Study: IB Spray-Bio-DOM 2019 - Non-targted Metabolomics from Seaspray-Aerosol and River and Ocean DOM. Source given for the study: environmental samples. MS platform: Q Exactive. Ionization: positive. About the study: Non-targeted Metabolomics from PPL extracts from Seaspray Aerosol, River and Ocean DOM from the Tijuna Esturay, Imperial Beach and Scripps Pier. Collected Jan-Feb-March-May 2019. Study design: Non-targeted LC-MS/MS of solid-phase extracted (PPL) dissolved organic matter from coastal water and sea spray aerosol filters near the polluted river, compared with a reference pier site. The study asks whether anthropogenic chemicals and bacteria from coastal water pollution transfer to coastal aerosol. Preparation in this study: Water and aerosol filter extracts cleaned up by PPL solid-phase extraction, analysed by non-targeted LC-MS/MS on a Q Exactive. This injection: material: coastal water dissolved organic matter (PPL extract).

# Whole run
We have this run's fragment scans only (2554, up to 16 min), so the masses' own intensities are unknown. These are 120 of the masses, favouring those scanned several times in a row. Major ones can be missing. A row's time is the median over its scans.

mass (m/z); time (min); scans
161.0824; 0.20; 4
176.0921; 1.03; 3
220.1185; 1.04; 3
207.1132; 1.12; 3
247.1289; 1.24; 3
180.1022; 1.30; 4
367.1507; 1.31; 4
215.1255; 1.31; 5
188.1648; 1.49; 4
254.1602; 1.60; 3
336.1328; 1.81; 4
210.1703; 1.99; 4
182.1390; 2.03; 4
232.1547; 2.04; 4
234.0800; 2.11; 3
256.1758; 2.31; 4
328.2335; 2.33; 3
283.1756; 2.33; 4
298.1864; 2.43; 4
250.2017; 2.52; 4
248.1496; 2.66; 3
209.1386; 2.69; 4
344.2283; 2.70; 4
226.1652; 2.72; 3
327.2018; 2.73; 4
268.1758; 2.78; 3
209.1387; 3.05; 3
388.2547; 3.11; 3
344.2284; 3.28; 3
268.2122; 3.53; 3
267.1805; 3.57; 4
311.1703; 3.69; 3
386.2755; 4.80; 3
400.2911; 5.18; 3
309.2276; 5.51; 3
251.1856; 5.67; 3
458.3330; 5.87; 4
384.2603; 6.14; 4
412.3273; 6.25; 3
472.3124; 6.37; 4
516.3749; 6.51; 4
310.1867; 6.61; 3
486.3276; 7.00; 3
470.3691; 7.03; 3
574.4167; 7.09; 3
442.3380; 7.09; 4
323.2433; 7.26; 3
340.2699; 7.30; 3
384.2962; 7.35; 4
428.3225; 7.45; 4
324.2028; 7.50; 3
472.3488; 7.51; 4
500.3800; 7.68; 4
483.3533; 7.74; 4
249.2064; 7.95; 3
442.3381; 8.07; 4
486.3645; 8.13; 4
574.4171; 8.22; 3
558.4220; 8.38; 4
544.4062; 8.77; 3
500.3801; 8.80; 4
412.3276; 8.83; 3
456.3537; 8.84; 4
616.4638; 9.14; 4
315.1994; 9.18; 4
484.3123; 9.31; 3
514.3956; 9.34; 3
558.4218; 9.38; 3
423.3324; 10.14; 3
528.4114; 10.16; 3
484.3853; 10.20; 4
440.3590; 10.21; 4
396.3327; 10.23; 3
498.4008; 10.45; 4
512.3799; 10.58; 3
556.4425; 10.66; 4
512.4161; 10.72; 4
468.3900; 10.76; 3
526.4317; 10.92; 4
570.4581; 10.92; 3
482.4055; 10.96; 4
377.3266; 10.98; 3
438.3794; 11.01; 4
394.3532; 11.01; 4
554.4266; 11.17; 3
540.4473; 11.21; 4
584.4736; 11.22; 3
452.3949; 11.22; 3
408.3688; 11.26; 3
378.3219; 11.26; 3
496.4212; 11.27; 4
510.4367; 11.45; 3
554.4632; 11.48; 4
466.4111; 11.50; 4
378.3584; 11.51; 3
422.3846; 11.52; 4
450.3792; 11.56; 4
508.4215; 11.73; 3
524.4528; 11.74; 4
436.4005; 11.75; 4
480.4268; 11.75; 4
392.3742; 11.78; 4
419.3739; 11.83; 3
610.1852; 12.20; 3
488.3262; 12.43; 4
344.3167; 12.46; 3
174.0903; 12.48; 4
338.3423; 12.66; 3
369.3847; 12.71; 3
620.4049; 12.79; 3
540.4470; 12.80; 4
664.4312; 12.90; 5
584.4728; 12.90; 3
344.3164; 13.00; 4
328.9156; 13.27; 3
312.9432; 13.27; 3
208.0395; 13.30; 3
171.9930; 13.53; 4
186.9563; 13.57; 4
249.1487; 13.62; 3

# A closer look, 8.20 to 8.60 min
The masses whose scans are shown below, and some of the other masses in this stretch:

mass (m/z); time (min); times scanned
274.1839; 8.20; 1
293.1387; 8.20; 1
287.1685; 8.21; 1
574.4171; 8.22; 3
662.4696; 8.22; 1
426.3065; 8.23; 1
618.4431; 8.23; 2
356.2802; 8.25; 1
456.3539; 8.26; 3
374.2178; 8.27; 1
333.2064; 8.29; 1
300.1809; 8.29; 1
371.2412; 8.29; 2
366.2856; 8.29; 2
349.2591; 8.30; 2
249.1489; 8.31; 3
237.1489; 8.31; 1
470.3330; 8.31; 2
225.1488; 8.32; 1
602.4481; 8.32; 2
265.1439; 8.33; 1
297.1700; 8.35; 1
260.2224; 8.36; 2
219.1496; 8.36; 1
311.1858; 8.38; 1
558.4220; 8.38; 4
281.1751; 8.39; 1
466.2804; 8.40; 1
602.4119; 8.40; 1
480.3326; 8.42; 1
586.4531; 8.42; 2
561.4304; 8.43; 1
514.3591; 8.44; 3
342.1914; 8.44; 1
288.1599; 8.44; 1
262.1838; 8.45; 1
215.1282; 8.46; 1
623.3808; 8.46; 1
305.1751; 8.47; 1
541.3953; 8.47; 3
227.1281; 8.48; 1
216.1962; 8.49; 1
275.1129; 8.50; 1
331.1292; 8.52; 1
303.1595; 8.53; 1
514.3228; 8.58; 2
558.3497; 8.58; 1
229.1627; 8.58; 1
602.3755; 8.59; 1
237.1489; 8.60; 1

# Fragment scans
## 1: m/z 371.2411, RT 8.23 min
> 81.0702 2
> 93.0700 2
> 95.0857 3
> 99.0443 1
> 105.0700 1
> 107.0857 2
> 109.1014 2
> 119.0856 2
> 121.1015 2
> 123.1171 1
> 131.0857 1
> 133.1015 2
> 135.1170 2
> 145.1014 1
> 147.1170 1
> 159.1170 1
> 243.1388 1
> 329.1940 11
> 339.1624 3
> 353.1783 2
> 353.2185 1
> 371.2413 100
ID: C18H36NaO6+; most likely C18H36O6 as [M+Na]+. No structure assigned. This ion alone may not settle the call. Estimated probability 0.90.

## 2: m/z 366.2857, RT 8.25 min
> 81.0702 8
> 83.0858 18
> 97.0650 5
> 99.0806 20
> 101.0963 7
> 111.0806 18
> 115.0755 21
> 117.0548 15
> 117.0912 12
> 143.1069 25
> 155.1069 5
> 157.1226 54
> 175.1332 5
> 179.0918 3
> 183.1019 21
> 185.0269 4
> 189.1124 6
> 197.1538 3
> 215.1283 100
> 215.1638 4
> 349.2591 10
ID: Comes out with scan 1, and together they fit one molecule, C18H36O6, as [M+Na]+ there and [M+NH4]+ here. So this ion is probably C18H40NO6+.
Possible structures for C18H36O6 [M+NH4]+ (probability):
  1,5,9,13,17,21-hexaoxacyclotetracosane, C1COCCCOCCCOCCCOCCCOCCCOC1: 0.29
  CC1COC(C)COC(C)COC(C)COC(C)COC(C)CO1: 0.09
  other: 0.62

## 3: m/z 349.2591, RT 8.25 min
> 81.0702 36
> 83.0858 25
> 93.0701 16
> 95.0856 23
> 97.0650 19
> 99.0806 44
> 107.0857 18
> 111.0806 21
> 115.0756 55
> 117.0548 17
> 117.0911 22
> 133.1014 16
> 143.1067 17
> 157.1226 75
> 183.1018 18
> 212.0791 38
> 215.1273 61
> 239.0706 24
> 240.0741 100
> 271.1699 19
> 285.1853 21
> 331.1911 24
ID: Appears at about the same time as scan 1, and the two masses fit one molecule, C18H36O6, as [M+Na]+ there and [M+H]+ here. So this ion is probably C18H37O6+.

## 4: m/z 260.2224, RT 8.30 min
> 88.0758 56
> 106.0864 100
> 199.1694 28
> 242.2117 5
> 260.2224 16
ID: Likely N,N-bis(2-hydroxyethyl)decanamide, CCCCCCCCCC(=O)N(CCO)CCO (C14H29NO3, [M+H]+). Estimated probability 0.77. Class: Fatty Acyls.
Possible structures for C14H29NO3 [M+H]+ (probability):
  N,N-bis(2-hydroxyethyl)decanamide, CCCCCCCCCC(=O)N(CCO)CCO: 0.77
  other: 0.23

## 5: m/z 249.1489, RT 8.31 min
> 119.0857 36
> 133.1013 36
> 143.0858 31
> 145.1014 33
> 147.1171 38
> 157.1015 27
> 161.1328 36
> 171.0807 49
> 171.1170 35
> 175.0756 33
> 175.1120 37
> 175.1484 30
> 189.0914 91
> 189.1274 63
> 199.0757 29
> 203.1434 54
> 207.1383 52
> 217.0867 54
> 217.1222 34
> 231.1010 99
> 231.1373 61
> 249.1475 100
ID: Ion formula C15H21O3+; adduct and structure open. Estimated probability 1.00.
Possible structures for C15H20O3 [M+H]+ (probability):
  Terrecyclic Acid, C=C1C(=O)CC2C3CCC(C(=O)O)C12CC3(C)C: 0.06
  parthenolide, C=C1C(=O)OC2C1CCC(C)=CCCC1(C)OC21: 0.04
  other: 0.90

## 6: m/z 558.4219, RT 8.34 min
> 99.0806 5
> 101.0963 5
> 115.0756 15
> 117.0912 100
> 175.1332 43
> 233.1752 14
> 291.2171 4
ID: Tentatively PPG (9), CC(O)COC(C)COC(C)COC(C)COC(C)COC(C)COC(C)COC(C)COC(C)CO (C27H56O10, [M+NH4]+). Estimated probability 0.67. Class: Organooxygen compounds.
Possible structures for C27H56O10 [M+NH4]+ (probability):
  PPG (9), CC(O)COC(C)COC(C)COC(C)COC(C)COC(C)COC(C)COC(C)COC(C)CO: 0.67
  other: 0.33

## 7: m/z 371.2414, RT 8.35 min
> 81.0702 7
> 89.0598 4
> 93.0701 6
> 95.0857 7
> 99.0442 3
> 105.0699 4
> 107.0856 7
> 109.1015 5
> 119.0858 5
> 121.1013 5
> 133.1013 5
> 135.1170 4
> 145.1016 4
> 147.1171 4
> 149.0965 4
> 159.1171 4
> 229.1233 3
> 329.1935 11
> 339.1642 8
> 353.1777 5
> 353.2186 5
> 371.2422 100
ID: C18H36NaO6+; most likely C18H36O6 as [M+Na]+. No structure assigned. This ion alone may not settle the call. Estimated probability 0.88.

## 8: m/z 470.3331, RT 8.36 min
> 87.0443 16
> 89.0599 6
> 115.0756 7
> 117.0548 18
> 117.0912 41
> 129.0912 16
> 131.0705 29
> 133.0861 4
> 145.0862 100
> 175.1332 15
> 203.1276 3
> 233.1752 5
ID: C22H48NO9+; most likely C22H44O9 as [M+NH4]+. No structure assigned. Estimated probability 0.84.

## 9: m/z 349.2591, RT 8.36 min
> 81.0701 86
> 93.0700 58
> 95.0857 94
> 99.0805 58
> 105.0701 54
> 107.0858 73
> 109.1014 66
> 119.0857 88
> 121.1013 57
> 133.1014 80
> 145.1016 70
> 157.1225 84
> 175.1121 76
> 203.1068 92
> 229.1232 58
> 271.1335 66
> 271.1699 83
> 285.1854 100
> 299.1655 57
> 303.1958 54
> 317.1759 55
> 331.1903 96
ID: Elutes with scan 1, and together they fit one molecule, C18H36O6, as [M+Na]+ there and [M+H]+ here. So this ion is probably C18H37O6+.

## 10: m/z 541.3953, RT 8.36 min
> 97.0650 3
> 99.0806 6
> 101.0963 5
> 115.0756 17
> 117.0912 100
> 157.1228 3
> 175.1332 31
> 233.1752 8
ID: Tentatively PPG (9), CC(O)COC(C)COC(C)COC(C)COC(C)COC(C)COC(C)COC(C)COC(C)CO (C27H56O10, [M+H]+). Estimated probability 0.67. Class: Organooxygen compounds.
Possible structures for C27H56O10 [M+H]+ (probability):
  PPG (9), CC(O)COC(C)COC(C)COC(C)COC(C)COC(C)COC(C)COC(C)COC(C)CO: 0.67
  other: 0.33

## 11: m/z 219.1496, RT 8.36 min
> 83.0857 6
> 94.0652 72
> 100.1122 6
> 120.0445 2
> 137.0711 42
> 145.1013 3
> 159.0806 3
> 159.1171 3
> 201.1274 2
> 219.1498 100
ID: Likely 1-cyclohexyl-3-phenylurea, O=C(Nc1ccccc1)NC1CCCCC1 (C13H18N2O, [M+H]+). Estimated probability 0.77. Class: Benzene and substituted derivatives.
Possible structures for C13H18N2O [M+H]+ (probability):
  1-cyclohexyl-3-phenylurea, O=C(Nc1ccccc1)NC1CCCCC1: 0.77
  other: 0.23

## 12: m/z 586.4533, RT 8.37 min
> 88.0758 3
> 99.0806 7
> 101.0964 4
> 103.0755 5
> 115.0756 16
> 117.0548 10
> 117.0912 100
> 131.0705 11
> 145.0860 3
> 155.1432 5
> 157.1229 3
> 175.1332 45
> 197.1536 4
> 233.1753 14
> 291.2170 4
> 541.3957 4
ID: C29H64NO10+; most likely C29H60O10 as [M+NH4]+. No structure assigned. Estimated probability 0.85. Class: Organooxygen compounds.
Possible structures for C29H60O10 [M+NH4]+ (probability):
  CCOCC(C)OCC(C)OCC(C)OCC(C)OCC(C)OCC(C)OCC(C)OCC(C)OCC(C)O: 0.35
  CCOC(C)COC(C)COC(C)COC(C)COC(C)COC(C)COC(C)COC(C)COC(C)CO: 0.27
  other: 0.38

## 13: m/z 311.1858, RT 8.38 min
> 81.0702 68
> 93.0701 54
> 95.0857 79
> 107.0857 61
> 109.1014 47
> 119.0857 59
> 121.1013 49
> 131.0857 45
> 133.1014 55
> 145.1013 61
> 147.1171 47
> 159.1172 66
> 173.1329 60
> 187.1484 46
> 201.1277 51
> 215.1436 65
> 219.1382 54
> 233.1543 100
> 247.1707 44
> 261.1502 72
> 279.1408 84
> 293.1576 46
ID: C17H27O5+; most likely C17H26O5 as [M+H]+. No structure assigned. Estimated probability 0.82.

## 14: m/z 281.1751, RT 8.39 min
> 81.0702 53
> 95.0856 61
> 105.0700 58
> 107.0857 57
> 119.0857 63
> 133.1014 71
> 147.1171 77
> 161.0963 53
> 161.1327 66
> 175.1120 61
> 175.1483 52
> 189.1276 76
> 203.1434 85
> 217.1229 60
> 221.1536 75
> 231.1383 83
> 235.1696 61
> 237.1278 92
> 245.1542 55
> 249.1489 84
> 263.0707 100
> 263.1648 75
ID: C16H25O4+; most likely C16H24O4 as [M+H]+. No structure assigned. Estimated probability 0.78.

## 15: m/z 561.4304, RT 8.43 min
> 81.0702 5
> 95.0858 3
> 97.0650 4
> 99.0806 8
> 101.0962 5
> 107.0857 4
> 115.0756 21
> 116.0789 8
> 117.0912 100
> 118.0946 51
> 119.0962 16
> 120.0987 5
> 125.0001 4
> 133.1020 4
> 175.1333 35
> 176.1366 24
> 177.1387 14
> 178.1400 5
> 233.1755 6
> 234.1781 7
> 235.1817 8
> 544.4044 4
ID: By mass alone: 117.0912 C6H13O2+, 115.0756 C6H11O2+, 99.0806 C6H11O+.

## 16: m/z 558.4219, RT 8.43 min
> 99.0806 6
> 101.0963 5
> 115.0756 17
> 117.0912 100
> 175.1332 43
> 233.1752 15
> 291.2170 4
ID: Tentatively PPG (9), CC(O)COC(C)COC(C)COC(C)COC(C)COC(C)COC(C)COC(C)COC(C)CO (C27H56O10, [M+NH4]+). Estimated probability 0.67. Class: Organooxygen compounds.
Possible structures for C27H56O10 [M+NH4]+ (probability):
  PPG (9), CC(O)COC(C)COC(C)COC(C)COC(C)COC(C)COC(C)COC(C)COC(C)CO: 0.67
  other: 0.33

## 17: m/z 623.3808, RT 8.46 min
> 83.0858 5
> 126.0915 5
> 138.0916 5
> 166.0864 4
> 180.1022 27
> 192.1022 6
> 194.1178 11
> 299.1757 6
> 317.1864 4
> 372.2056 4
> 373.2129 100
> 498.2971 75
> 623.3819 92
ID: C35H51N4O6+; most likely C35H50N4O6 as [M+H]+. No structure assigned. Estimated probability 0.87. Class: Tetrapyrroles and derivatives.

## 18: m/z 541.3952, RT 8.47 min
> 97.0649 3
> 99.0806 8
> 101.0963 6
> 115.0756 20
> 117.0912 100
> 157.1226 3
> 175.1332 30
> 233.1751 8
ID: Tentatively PPG (9), CC(O)COC(C)COC(C)COC(C)COC(C)COC(C)COC(C)COC(C)COC(C)CO (C27H56O10, [M+H]+). Estimated probability 0.67. Class: Organooxygen compounds.
Possible structures for C27H56O10 [M+H]+ (probability):
  PPG (9), CC(O)COC(C)COC(C)COC(C)COC(C)COC(C)COC(C)COC(C)COC(C)CO: 0.67
  other: 0.33

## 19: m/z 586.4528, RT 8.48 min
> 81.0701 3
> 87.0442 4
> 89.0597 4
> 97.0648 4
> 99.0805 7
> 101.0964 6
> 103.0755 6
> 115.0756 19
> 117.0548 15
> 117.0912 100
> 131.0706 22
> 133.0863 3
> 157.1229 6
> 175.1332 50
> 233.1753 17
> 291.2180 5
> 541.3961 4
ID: C29H64NO10+; most likely C29H60O10 as [M+NH4]+. No structure assigned. Estimated probability 0.86. Class: Organooxygen compounds.
Possible structures for C29H60O10 [M+NH4]+ (probability):
  CCOCC(C)OCC(C)OCC(C)OCC(C)OCC(C)OCC(C)OCC(C)OCC(C)OCC(C)O: 0.35
  CCOC(C)COC(C)COC(C)COC(C)COC(C)COC(C)COC(C)COC(C)COC(C)CO: 0.27
  other: 0.38

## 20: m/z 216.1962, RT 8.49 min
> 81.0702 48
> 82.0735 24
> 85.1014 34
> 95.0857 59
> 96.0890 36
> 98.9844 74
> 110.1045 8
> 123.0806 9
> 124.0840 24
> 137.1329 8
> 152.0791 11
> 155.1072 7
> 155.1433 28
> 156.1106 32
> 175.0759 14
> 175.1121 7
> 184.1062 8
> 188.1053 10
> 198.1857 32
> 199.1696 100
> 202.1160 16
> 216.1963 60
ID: [M+H]+ of C12H25NO2; a weak lead is NAE 10:0, CCCCCCCCCC(=O)NCCO or something close to it. Estimated probability 0.50.
Possible structures for C12H25NO2 [M+H]+ (probability):
  NAE 10:0, CCCCCCCCCC(=O)NCCO: 0.35
  2-aminoethyl decanoate, CCCCCCCCCC(=O)OCCN: 0.05
  other: 0.60

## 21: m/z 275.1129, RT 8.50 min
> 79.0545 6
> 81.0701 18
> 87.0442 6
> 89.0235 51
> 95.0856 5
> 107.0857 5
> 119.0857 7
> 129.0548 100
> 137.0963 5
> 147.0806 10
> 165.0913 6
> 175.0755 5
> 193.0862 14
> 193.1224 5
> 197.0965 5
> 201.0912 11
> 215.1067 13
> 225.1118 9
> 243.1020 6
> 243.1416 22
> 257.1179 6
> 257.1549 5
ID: Tentative composition C12H19O7+. Estimated probability 0.54.
Possible structures for C12H18O7 [M+H]+ (probability):
  C=CCOC(=O)OCCOCCOC(=O)OCC=C: 0.37
  other: 0.63

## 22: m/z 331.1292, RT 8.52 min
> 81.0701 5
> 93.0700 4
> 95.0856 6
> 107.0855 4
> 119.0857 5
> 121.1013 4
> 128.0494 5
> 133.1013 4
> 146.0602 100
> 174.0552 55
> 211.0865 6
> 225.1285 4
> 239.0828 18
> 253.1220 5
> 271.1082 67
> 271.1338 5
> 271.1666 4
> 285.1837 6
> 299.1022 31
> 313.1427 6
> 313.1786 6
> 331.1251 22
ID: Tentatively dimethyl (2S)-2-(quinoline-2-carbonylamino)pentanedioate, COC(=O)CCC(NC(=O)c1ccc2ccccc2n1)C(=O)OC (C17H18N2O5, [M+H]+). Estimated probability 0.53. Class: Carboxylic acids and derivatives.
Possible structures for C17H18N2O5 [M+H]+ (probability):
  dimethyl (2S)-2-(quinoline-2-carbonylamino)pentanedioate, COC(=O)CCC(NC(=O)c1ccc2ccccc2n1)C(=O)OC: 0.53
  other: 0.47

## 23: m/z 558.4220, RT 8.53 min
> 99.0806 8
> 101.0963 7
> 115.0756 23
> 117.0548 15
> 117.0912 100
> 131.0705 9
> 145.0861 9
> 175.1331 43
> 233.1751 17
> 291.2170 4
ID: Tentatively PPG (9), CC(O)COC(C)COC(C)COC(C)COC(C)COC(C)COC(C)COC(C)COC(C)CO (C27H56O10, [M+NH4]+). Estimated probability 0.66. Class: Organooxygen compounds.
Possible structures for C27H56O10 [M+NH4]+ (probability):
  PPG (9), CC(O)COC(C)COC(C)COC(C)COC(C)COC(C)COC(C)COC(C)COC(C)CO: 0.66
  other: 0.34

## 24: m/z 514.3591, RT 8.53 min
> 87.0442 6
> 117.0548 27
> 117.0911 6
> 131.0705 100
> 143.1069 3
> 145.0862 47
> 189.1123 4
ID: C24H52NO10+; most likely C24H48O10 as [M+NH4]+. No structure assigned. Estimated probability 0.89. Class: Organooxygen compounds.
Possible structures for C24H48O10 [M+NH4]+ (probability):
  CC(O)COC(C)COC(C)COC(C)COC(C)COC(C)COC(C)COC(C)C(=O)O (in silico): 0.13
  CC(O)COC(C)COC(C)COC(C)COC(C)COC(C)COC(C)COCCC(=O)O: 0.10
  CC(O)COC(C)COC(C)COC(C)C(=O)OC(C)COC(C)COC(C)COC(C)CO: 0.04
  other: 0.73

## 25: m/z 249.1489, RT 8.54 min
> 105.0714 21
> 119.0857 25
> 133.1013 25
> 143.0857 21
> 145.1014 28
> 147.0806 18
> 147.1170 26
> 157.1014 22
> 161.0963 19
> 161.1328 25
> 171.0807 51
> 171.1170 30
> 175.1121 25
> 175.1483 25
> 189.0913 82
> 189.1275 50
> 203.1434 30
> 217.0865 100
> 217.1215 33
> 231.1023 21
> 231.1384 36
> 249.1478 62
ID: C15H21O3+; most likely C15H20O3 as [M+H]+. No structure assigned. Estimated probability 0.83.

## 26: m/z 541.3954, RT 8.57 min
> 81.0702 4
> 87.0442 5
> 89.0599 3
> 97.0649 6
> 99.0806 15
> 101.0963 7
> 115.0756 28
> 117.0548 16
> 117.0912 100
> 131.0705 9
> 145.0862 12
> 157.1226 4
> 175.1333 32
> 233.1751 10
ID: Tentatively PPG (9), CC(O)COC(C)COC(C)COC(C)COC(C)COC(C)COC(C)COC(C)COC(C)CO (C27H56O10, [M+H]+). Estimated probability 0.65. Class: Organooxygen compounds.
Possible structures for C27H56O10 [M+H]+ (probability):
  PPG (9), CC(O)COC(C)COC(C)COC(C)COC(C)COC(C)COC(C)COC(C)COC(C)CO: 0.65
  other: 0.35

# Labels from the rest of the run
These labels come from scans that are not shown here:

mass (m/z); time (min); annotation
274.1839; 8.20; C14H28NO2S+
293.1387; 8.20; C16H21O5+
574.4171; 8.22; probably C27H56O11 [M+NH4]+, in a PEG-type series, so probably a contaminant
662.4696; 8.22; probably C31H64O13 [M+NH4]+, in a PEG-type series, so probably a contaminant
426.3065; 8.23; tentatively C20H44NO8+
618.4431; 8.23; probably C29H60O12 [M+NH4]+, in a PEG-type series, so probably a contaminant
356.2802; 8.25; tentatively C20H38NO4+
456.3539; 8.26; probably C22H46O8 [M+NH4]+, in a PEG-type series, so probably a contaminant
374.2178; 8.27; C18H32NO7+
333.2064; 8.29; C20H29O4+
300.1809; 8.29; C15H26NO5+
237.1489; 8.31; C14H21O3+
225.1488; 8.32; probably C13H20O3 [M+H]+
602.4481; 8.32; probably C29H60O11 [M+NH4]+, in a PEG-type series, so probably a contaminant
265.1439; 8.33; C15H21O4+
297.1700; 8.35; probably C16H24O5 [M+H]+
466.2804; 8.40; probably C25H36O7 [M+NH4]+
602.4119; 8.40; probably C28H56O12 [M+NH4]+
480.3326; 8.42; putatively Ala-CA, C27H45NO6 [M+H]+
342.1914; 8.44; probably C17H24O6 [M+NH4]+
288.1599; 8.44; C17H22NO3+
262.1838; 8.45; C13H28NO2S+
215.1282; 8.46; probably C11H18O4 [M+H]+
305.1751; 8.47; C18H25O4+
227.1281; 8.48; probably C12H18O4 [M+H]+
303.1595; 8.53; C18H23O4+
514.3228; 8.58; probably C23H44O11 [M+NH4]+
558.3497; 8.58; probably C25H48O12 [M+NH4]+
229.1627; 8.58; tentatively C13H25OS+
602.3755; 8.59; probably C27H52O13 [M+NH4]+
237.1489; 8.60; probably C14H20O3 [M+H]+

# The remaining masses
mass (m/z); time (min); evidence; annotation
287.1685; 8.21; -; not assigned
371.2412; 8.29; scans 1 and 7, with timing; probably [M+Na]+ of the molecule that gives 366.2856 (C18H36O6)
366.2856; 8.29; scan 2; probably C18H36O6 [M+NH4]+
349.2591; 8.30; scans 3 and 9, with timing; probably [M+H]+ of the molecule that gives 366.2856 (C18H36O6)
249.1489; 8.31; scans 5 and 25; probably C15H20O3 [M+H]+
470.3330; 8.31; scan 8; probably C22H44O9 [M+NH4]+
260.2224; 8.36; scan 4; likely N,N-bis(2-hydroxyethyl)decanamide, C14H29NO3 [M+H]+, usually a lab contaminant
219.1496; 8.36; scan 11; likely 1-cyclohexyl-3-phenylurea, C13H18N2O [M+H]+
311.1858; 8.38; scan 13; probably C17H26O5 [M+H]+
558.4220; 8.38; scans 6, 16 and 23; tentatively PPG (9), C27H56O10 [M+NH4]+, usually a lab contaminant
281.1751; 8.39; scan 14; probably C16H24O4 [M+H]+
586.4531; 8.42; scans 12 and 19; probably C29H60O10 [M+NH4]+
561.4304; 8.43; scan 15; not assigned
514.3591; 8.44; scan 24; probably C24H48O10 [M+NH4]+
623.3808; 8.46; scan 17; probably C35H50N4O6 [M+H]+
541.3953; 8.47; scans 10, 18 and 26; tentatively PPG (9), C27H56O10 [M+H]+, usually a lab contaminant
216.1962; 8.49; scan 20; tentatively NAE 10:0 or an isomer, C12H25NO2 [M+H]+
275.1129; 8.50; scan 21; tentatively C12H19O7+
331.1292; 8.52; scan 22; tentatively dimethyl (2S)-2-(quinoline-2-carbonylamino)pentanedioate, C17H18N2O5 [M+H]+

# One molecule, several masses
- At 8.29 min, 3 masses probably come from one molecule, C18H36O6: 366.2856 [M+NH4]+, 349.2591 [M+H]+ and 371.2412 [M+Na]+.